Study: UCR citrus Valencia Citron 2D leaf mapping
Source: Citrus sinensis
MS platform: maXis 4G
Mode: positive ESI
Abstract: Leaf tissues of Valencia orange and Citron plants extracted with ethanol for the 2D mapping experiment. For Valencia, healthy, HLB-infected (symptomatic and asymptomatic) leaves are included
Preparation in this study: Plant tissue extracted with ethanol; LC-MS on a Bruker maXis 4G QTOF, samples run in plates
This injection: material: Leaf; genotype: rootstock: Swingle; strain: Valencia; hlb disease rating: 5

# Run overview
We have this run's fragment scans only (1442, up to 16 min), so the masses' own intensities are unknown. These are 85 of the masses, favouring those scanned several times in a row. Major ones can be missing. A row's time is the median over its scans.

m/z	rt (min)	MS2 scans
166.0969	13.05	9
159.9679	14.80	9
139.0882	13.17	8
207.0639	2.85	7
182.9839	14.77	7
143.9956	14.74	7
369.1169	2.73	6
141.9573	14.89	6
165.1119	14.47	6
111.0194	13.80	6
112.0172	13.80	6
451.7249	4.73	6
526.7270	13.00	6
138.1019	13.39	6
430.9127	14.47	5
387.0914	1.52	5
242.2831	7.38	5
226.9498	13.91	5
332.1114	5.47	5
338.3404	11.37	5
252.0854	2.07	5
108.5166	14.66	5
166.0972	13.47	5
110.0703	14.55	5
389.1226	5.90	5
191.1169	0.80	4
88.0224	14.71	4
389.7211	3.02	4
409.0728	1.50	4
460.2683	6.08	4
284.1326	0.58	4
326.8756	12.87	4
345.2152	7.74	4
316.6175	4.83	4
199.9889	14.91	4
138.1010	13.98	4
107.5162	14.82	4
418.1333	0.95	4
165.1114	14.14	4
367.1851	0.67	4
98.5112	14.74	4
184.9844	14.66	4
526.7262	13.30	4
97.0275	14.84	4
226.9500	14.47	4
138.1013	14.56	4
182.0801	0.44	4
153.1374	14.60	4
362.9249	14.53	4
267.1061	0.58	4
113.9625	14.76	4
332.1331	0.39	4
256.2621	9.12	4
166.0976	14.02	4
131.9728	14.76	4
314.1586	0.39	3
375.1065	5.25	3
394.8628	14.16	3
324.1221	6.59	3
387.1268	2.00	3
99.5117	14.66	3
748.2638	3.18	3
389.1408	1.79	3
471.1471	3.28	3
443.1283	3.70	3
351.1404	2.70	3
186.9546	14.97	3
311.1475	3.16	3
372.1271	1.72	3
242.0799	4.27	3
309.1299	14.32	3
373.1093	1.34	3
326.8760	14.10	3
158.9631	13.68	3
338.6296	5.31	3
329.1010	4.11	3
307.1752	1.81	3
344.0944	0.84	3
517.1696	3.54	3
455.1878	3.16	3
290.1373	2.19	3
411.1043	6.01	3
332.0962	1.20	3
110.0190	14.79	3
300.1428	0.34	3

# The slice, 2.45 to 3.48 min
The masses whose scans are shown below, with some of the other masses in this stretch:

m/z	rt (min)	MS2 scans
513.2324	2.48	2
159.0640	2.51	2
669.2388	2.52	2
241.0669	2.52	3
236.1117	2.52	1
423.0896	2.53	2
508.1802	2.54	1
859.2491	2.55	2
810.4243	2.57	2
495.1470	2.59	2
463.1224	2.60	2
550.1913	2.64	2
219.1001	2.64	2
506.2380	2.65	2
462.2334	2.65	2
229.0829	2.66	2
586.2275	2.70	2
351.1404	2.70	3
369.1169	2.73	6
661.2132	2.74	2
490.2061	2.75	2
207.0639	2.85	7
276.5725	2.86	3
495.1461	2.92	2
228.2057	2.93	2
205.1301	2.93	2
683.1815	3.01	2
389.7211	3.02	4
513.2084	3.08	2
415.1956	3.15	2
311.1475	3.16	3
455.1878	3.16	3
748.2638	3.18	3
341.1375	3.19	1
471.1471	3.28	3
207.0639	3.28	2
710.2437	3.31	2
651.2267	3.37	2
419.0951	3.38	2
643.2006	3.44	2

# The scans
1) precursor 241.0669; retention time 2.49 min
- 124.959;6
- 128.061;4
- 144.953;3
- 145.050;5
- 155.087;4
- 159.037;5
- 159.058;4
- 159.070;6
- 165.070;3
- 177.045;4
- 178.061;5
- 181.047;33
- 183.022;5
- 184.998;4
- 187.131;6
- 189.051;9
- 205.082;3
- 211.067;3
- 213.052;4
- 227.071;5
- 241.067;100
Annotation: Composition C9H14NaO6+; not identified further. A better scan would help confirm this.

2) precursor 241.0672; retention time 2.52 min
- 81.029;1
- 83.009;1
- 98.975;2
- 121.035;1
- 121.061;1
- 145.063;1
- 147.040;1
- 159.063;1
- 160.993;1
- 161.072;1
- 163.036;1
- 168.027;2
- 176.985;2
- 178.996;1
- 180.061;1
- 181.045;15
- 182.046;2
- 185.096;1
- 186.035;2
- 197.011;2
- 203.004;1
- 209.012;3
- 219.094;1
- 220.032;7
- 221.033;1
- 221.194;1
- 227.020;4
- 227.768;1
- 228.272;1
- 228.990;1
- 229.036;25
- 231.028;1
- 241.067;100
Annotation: Composition C9H14NaO6+; not identified further.

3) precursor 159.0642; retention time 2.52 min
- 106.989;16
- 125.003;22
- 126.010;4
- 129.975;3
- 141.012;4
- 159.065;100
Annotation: Ion formula probably C7H11O4+. A better scan would help confirm this.

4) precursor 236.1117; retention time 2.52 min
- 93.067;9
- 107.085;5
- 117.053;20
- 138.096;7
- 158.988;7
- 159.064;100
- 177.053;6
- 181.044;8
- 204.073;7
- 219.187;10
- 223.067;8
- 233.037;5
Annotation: [M+NH4]+ of C9H14O6; a weak lead is triacetin, CC(=O)OCC(COC(C)=O)OC(C)=O or something close to it.
Peak formulas, by exact mass: 107.085 C8H11+; 117.053 C5H9O3+; 159.064 C7H11O4+ (C2H7NO2 lost)
Candidates for C9H14O6 [M+NH4]+, with the chance of each: triacetin, CC(=O)OCC(COC(C)=O)OC(C)=O: 0.39; other: 0.61

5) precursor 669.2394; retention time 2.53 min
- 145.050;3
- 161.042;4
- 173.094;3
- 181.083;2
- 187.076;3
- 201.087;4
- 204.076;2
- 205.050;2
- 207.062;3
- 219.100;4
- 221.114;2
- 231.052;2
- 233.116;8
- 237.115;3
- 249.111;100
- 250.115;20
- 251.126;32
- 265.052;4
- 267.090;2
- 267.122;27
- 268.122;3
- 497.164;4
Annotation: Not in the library, but it fragments like Lyoniresinol 9'-glucoside (COc1cc(C2c3c(cc(OC)c(O)c3OC)CC(CO)C2COC2OC(CO)C(O)C(O)C2O)cc(OC)c1O) offset by +86.0004 = +C3H2O3. That gives C31H40O16 ([M+H]+). The link is tentative.
Peak formulas, by exact mass: 173.094 C12H13O+; 219.100 C13H15O3+; 233.116 C14H17O3+; 249.111 C14H17O4+; 251.126 C14H19O4+; 267.122 C14H19O5+

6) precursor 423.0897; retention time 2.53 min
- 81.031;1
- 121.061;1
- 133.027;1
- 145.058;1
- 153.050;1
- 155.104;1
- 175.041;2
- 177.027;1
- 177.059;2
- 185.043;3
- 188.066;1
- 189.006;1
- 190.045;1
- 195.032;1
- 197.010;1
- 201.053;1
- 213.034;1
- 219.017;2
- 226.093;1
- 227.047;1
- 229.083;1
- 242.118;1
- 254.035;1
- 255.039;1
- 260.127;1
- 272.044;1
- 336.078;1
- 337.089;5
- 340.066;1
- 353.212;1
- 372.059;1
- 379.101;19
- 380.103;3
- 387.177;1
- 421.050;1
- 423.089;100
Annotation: C17H20NaO11+; most likely C17H20O11 as [M+Na]+. No structure assigned. A better scan would help confirm this.
Peak formulas, by exact mass: 81.031 C3H6NaO+; 121.061 C6H10NaO+; 133.027 C8H5O2+; 185.043 C8H9O5+; 201.053 C12H9O3+; 379.101 C16H20NaO9+ (CO2 lost); 423.089 C17H20NaO11+ precursor

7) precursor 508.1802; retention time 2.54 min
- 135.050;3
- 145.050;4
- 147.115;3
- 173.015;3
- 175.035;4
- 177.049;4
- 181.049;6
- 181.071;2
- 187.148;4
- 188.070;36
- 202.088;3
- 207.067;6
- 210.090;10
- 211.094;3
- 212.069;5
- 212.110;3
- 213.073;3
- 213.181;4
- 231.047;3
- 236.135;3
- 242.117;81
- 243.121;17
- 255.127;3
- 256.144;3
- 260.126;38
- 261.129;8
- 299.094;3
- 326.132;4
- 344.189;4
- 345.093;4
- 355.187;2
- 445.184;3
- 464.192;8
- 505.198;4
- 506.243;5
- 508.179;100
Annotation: C24H30NO11+; most likely C24H29NO11 as [M+H]+. No structure assigned. Class: Quinolines and derivatives.
Peak formulas, by exact mass: 145.050 C6H9O4+; 181.049 C9H9O4+; 187.148 C14H19+; 188.070 C11H10NO2+; 210.090 C14H12NO+; 212.069 C13H10NO2+; 242.117 C15H16NO2+; 260.126 C15H18NO3+; 299.094 C10H19O10+; 345.093 C18H17O7+; 464.192 C23H30NO9+ (CO2 lost); 508.179 C24H30NO11+ precursor

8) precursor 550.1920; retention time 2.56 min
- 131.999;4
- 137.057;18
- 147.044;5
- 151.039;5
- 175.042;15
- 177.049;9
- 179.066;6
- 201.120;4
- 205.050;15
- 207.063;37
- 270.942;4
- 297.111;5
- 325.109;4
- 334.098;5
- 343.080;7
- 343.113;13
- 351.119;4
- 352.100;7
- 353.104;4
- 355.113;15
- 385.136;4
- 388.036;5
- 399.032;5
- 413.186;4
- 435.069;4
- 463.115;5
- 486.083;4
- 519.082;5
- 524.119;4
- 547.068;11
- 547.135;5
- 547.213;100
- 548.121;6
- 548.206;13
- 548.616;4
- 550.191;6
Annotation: Composition C26H32NO12+; not identified further. A better scan would help confirm this. Some main peaks are unassigned, so the spectrum may be mixed.

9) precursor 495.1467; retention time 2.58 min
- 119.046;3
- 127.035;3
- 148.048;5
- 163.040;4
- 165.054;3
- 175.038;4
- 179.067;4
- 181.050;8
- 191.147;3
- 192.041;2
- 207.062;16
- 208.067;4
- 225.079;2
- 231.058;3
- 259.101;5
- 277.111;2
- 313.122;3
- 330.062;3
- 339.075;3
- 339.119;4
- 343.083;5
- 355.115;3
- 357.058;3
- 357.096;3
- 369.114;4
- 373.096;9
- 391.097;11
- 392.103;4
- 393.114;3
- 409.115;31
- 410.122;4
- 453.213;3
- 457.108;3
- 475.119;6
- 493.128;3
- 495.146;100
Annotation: C21H28NaO12+; most likely C21H28O12 as [M+Na]+. No structure assigned. Class: Cinnamic acids and derivatives.
Peak formulas, by exact mass: 119.046 C6H8NaO+; 127.035 C4H8NaO3+; 165.054 C9H9O3+; 175.038 C10H7O3+; 179.067 C8H12NaO3+; 181.050 C9H9O4+; 207.062 C9H12NaO4+; 259.101 C8H19O9+; 313.122 C13H22NaO7+; 357.058 C18H13O8+; 495.146 C21H28NaO12+ precursor
Candidates for C21H28O12 [M+Na]+, with the chance of each: COc1cc(C=CC(=O)OCC2OC(OC(C)(C)C(=O)O)C(O)C(O)C2O)cc(OC)c1O: 0.38; other: 0.62

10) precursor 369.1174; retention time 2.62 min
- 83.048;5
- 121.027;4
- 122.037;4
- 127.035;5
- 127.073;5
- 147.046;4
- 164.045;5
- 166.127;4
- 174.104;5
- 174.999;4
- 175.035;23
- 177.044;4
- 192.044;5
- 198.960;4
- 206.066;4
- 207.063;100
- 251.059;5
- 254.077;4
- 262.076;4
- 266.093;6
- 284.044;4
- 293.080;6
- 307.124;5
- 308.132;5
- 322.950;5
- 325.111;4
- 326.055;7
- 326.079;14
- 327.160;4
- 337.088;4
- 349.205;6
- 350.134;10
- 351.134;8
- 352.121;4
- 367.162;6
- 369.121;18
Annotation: Ion formula probably C17H21O9+.
Peak formulas, by exact mass: 83.048 C5H7O+; 121.027 C7H5O2+; 207.063 C11H11O4+

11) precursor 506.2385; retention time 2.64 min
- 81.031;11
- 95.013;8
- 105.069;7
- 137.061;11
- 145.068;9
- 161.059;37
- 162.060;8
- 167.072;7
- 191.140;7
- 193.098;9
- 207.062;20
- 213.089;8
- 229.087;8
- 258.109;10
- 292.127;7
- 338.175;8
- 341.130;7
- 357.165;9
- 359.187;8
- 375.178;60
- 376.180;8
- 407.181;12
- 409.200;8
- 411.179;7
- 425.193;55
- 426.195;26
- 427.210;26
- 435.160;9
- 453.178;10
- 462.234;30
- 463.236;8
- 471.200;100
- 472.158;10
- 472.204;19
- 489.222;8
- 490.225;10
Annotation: Ion formula probably C26H36NO9+.
Peak formulas, by exact mass: 95.013 C5H3O2+; 105.069 C8H9+; 161.059 C10H9O2+; 213.089 C14H13O2+; 338.175 C21H24NO3+; 357.165 C21H25O5+; 375.178 C21H27O6+; 407.181 C25H27O5+; 409.200 C25H29O5+; 411.179 C24H27O6+; 425.193 C25H29O6+; 427.210 C25H31O6+ (CH5NO3 lost); 435.160 C22H27O9+ (C4H9N lost); 471.200 C26H31O8+ (H2O + NH3 lost)

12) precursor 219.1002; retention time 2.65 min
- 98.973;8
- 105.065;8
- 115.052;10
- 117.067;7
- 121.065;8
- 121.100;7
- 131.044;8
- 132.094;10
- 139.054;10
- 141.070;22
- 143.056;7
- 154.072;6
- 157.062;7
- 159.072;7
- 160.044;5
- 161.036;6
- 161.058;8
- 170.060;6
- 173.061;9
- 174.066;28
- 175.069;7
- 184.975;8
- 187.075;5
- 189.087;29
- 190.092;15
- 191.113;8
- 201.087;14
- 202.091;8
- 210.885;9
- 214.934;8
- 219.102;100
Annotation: Composition C13H15O3+; not identified further. A better scan would help confirm this.

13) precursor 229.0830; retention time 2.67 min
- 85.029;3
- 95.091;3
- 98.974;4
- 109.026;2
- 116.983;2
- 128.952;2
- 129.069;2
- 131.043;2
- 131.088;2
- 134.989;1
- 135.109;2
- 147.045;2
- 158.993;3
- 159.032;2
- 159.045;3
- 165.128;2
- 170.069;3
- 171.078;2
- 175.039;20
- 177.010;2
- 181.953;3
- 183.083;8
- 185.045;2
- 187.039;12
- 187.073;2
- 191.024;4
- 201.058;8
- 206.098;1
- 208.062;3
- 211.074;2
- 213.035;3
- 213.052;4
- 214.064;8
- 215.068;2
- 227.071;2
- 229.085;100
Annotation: Ion formula probably C12H14NaO3+. A better scan would help confirm this.

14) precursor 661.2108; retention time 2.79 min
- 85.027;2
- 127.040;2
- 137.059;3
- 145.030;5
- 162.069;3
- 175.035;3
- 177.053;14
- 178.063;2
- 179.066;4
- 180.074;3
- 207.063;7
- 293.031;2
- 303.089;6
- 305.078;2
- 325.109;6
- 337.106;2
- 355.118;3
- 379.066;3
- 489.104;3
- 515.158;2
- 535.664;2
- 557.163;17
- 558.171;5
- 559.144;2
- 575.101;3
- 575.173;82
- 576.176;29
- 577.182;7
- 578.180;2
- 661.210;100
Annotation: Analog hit: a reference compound | COc1cc(C2Oc3c(OC)cc(C=CC(=O)OCC4OC(OC(C)(C)C(=O)O)C(O)C(O)C4O)cc3C2CO)ccc1O | [M+Na]+ | delta +18.0106 | +H2O. Ion formula C30H38NaO15+. Treat the relationship as a lead only.
Peak formulas, by exact mass: 137.059 C8H9O2+; 661.210 C30H38NaO15+ precursor

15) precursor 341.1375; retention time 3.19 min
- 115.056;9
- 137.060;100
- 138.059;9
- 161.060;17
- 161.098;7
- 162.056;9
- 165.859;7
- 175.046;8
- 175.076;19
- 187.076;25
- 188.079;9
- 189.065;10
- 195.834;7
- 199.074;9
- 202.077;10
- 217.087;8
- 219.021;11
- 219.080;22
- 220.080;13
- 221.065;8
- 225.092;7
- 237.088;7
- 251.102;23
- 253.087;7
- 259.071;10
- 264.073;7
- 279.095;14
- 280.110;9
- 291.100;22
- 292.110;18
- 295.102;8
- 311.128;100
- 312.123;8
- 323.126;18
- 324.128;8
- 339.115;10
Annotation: Composition C20H21O5+; not identified further.
Peak formulas, by exact mass: 137.060 C8H9O2+; 161.060 C10H9O2+; 175.076 C11H11O2+; 187.076 C12H11O2+; 199.074 C13H11O2+; 219.080 C16H11O+; 225.092 C15H13O2+; 237.088 C16H13O2+; 291.100 C19H15O3+; 311.128 C19H19O4+ (CH2O lost); 323.126 C20H19O4+ (H2O lost)

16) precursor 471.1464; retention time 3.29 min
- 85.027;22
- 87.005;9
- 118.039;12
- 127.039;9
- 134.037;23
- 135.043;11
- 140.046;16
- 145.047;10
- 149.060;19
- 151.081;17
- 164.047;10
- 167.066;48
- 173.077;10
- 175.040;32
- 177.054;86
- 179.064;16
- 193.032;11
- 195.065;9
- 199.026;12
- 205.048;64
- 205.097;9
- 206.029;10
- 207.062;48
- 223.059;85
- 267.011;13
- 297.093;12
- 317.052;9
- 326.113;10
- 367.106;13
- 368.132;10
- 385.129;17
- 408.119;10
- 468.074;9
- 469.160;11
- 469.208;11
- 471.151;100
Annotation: C21H27O12+; most likely C21H26O12 as [M+H]+. No structure assigned. A better scan would help confirm this.
Peak formulas, by exact mass: 85.027 C4H5O2+; 127.039 C6H7O3+; 149.060 C9H9O2+; 177.054 C10H9O3+; 193.032 C6H9O7+; 195.065 C10H11O4+; 205.048 C11H9O4+; 223.059 C11H11O5+; 267.011 C11H7O8+; 297.093 C14H17O7+; 471.151 C21H27O12+ precursor

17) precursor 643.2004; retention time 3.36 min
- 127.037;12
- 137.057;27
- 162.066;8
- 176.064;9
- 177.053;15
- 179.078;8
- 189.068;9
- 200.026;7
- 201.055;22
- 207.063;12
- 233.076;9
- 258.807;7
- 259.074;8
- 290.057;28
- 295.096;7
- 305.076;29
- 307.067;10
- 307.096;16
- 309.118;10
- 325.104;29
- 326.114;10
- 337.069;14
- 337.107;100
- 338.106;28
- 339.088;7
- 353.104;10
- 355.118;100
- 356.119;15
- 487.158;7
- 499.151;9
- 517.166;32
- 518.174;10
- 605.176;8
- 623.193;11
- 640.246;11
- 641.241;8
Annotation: Composition C32H35O14+; not identified further. Class: 2-arylbenzofuran flavonoids.
Peak formulas, by exact mass: 127.037 C6H7O3+; 177.053 C10H9O3+; 189.068 C15H9+; 201.055 C12H9O3+; 207.063 C11H11O4+; 259.074 C18H11O2+; 295.096 C18H15O4+; 307.067 C11H15O10+; 307.096 C19H15O4+; 309.118 C12H21O9+; 325.104 C19H17O5+; 337.069 C19H13O6+; 337.107 C20H17O5+; 353.104 C13H21O11+; 355.118 C20H19O6+; 487.158 C25H27O10+; 517.166 C26H29O11+

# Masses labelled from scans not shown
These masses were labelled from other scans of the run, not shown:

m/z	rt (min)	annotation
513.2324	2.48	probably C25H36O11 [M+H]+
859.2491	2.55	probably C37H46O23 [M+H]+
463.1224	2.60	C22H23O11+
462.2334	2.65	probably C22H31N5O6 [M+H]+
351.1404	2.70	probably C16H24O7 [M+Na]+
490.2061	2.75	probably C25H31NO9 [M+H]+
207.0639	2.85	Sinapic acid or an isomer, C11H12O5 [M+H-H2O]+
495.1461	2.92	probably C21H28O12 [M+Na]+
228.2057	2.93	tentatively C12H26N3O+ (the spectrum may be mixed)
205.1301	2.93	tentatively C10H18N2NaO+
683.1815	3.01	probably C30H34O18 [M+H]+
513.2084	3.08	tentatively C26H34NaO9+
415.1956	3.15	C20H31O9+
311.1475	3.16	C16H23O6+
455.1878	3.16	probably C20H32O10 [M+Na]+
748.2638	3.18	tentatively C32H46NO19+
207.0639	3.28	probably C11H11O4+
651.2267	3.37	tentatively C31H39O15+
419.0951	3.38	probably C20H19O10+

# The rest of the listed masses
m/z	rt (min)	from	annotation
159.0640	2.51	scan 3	tentatively C7H11O4+
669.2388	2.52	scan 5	probably C31H40O16 [M+H]+
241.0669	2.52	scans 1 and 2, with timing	probably [M+Na]+ of the molecule that gives 236.1117 (tentatively triacetin or an isomer)
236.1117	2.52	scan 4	tentatively triacetin or an isomer, C9H14O6 [M+NH4]+
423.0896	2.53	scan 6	probably C17H20O11 [M+Na]+
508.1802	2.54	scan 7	probably C24H29NO11 [M+H]+
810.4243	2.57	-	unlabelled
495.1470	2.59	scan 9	probably C21H28O12 [M+Na]+
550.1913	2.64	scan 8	probably C26H32NO12+ (the spectrum may be mixed)
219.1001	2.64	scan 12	probably C13H15O3+
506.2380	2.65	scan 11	tentatively C26H36NO9+
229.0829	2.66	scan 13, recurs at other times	tentatively C12H14NaO3+ (perhaps background, or a peak's tail)
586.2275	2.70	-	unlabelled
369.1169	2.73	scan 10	tentatively C17H21O9+
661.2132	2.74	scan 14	C30H38NaO15+
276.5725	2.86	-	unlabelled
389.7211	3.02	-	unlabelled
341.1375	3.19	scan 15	C20H21O5+
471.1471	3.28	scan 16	probably C21H26O12 [M+H]+
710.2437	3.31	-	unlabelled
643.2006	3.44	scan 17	C32H35O14+

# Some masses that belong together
- At 2.52 min, 2 masses probably come from one molecule, tentatively triacetin or an isomer (C9H14O6): 236.1117 [M+NH4]+ and 241.0669 [M+Na]+.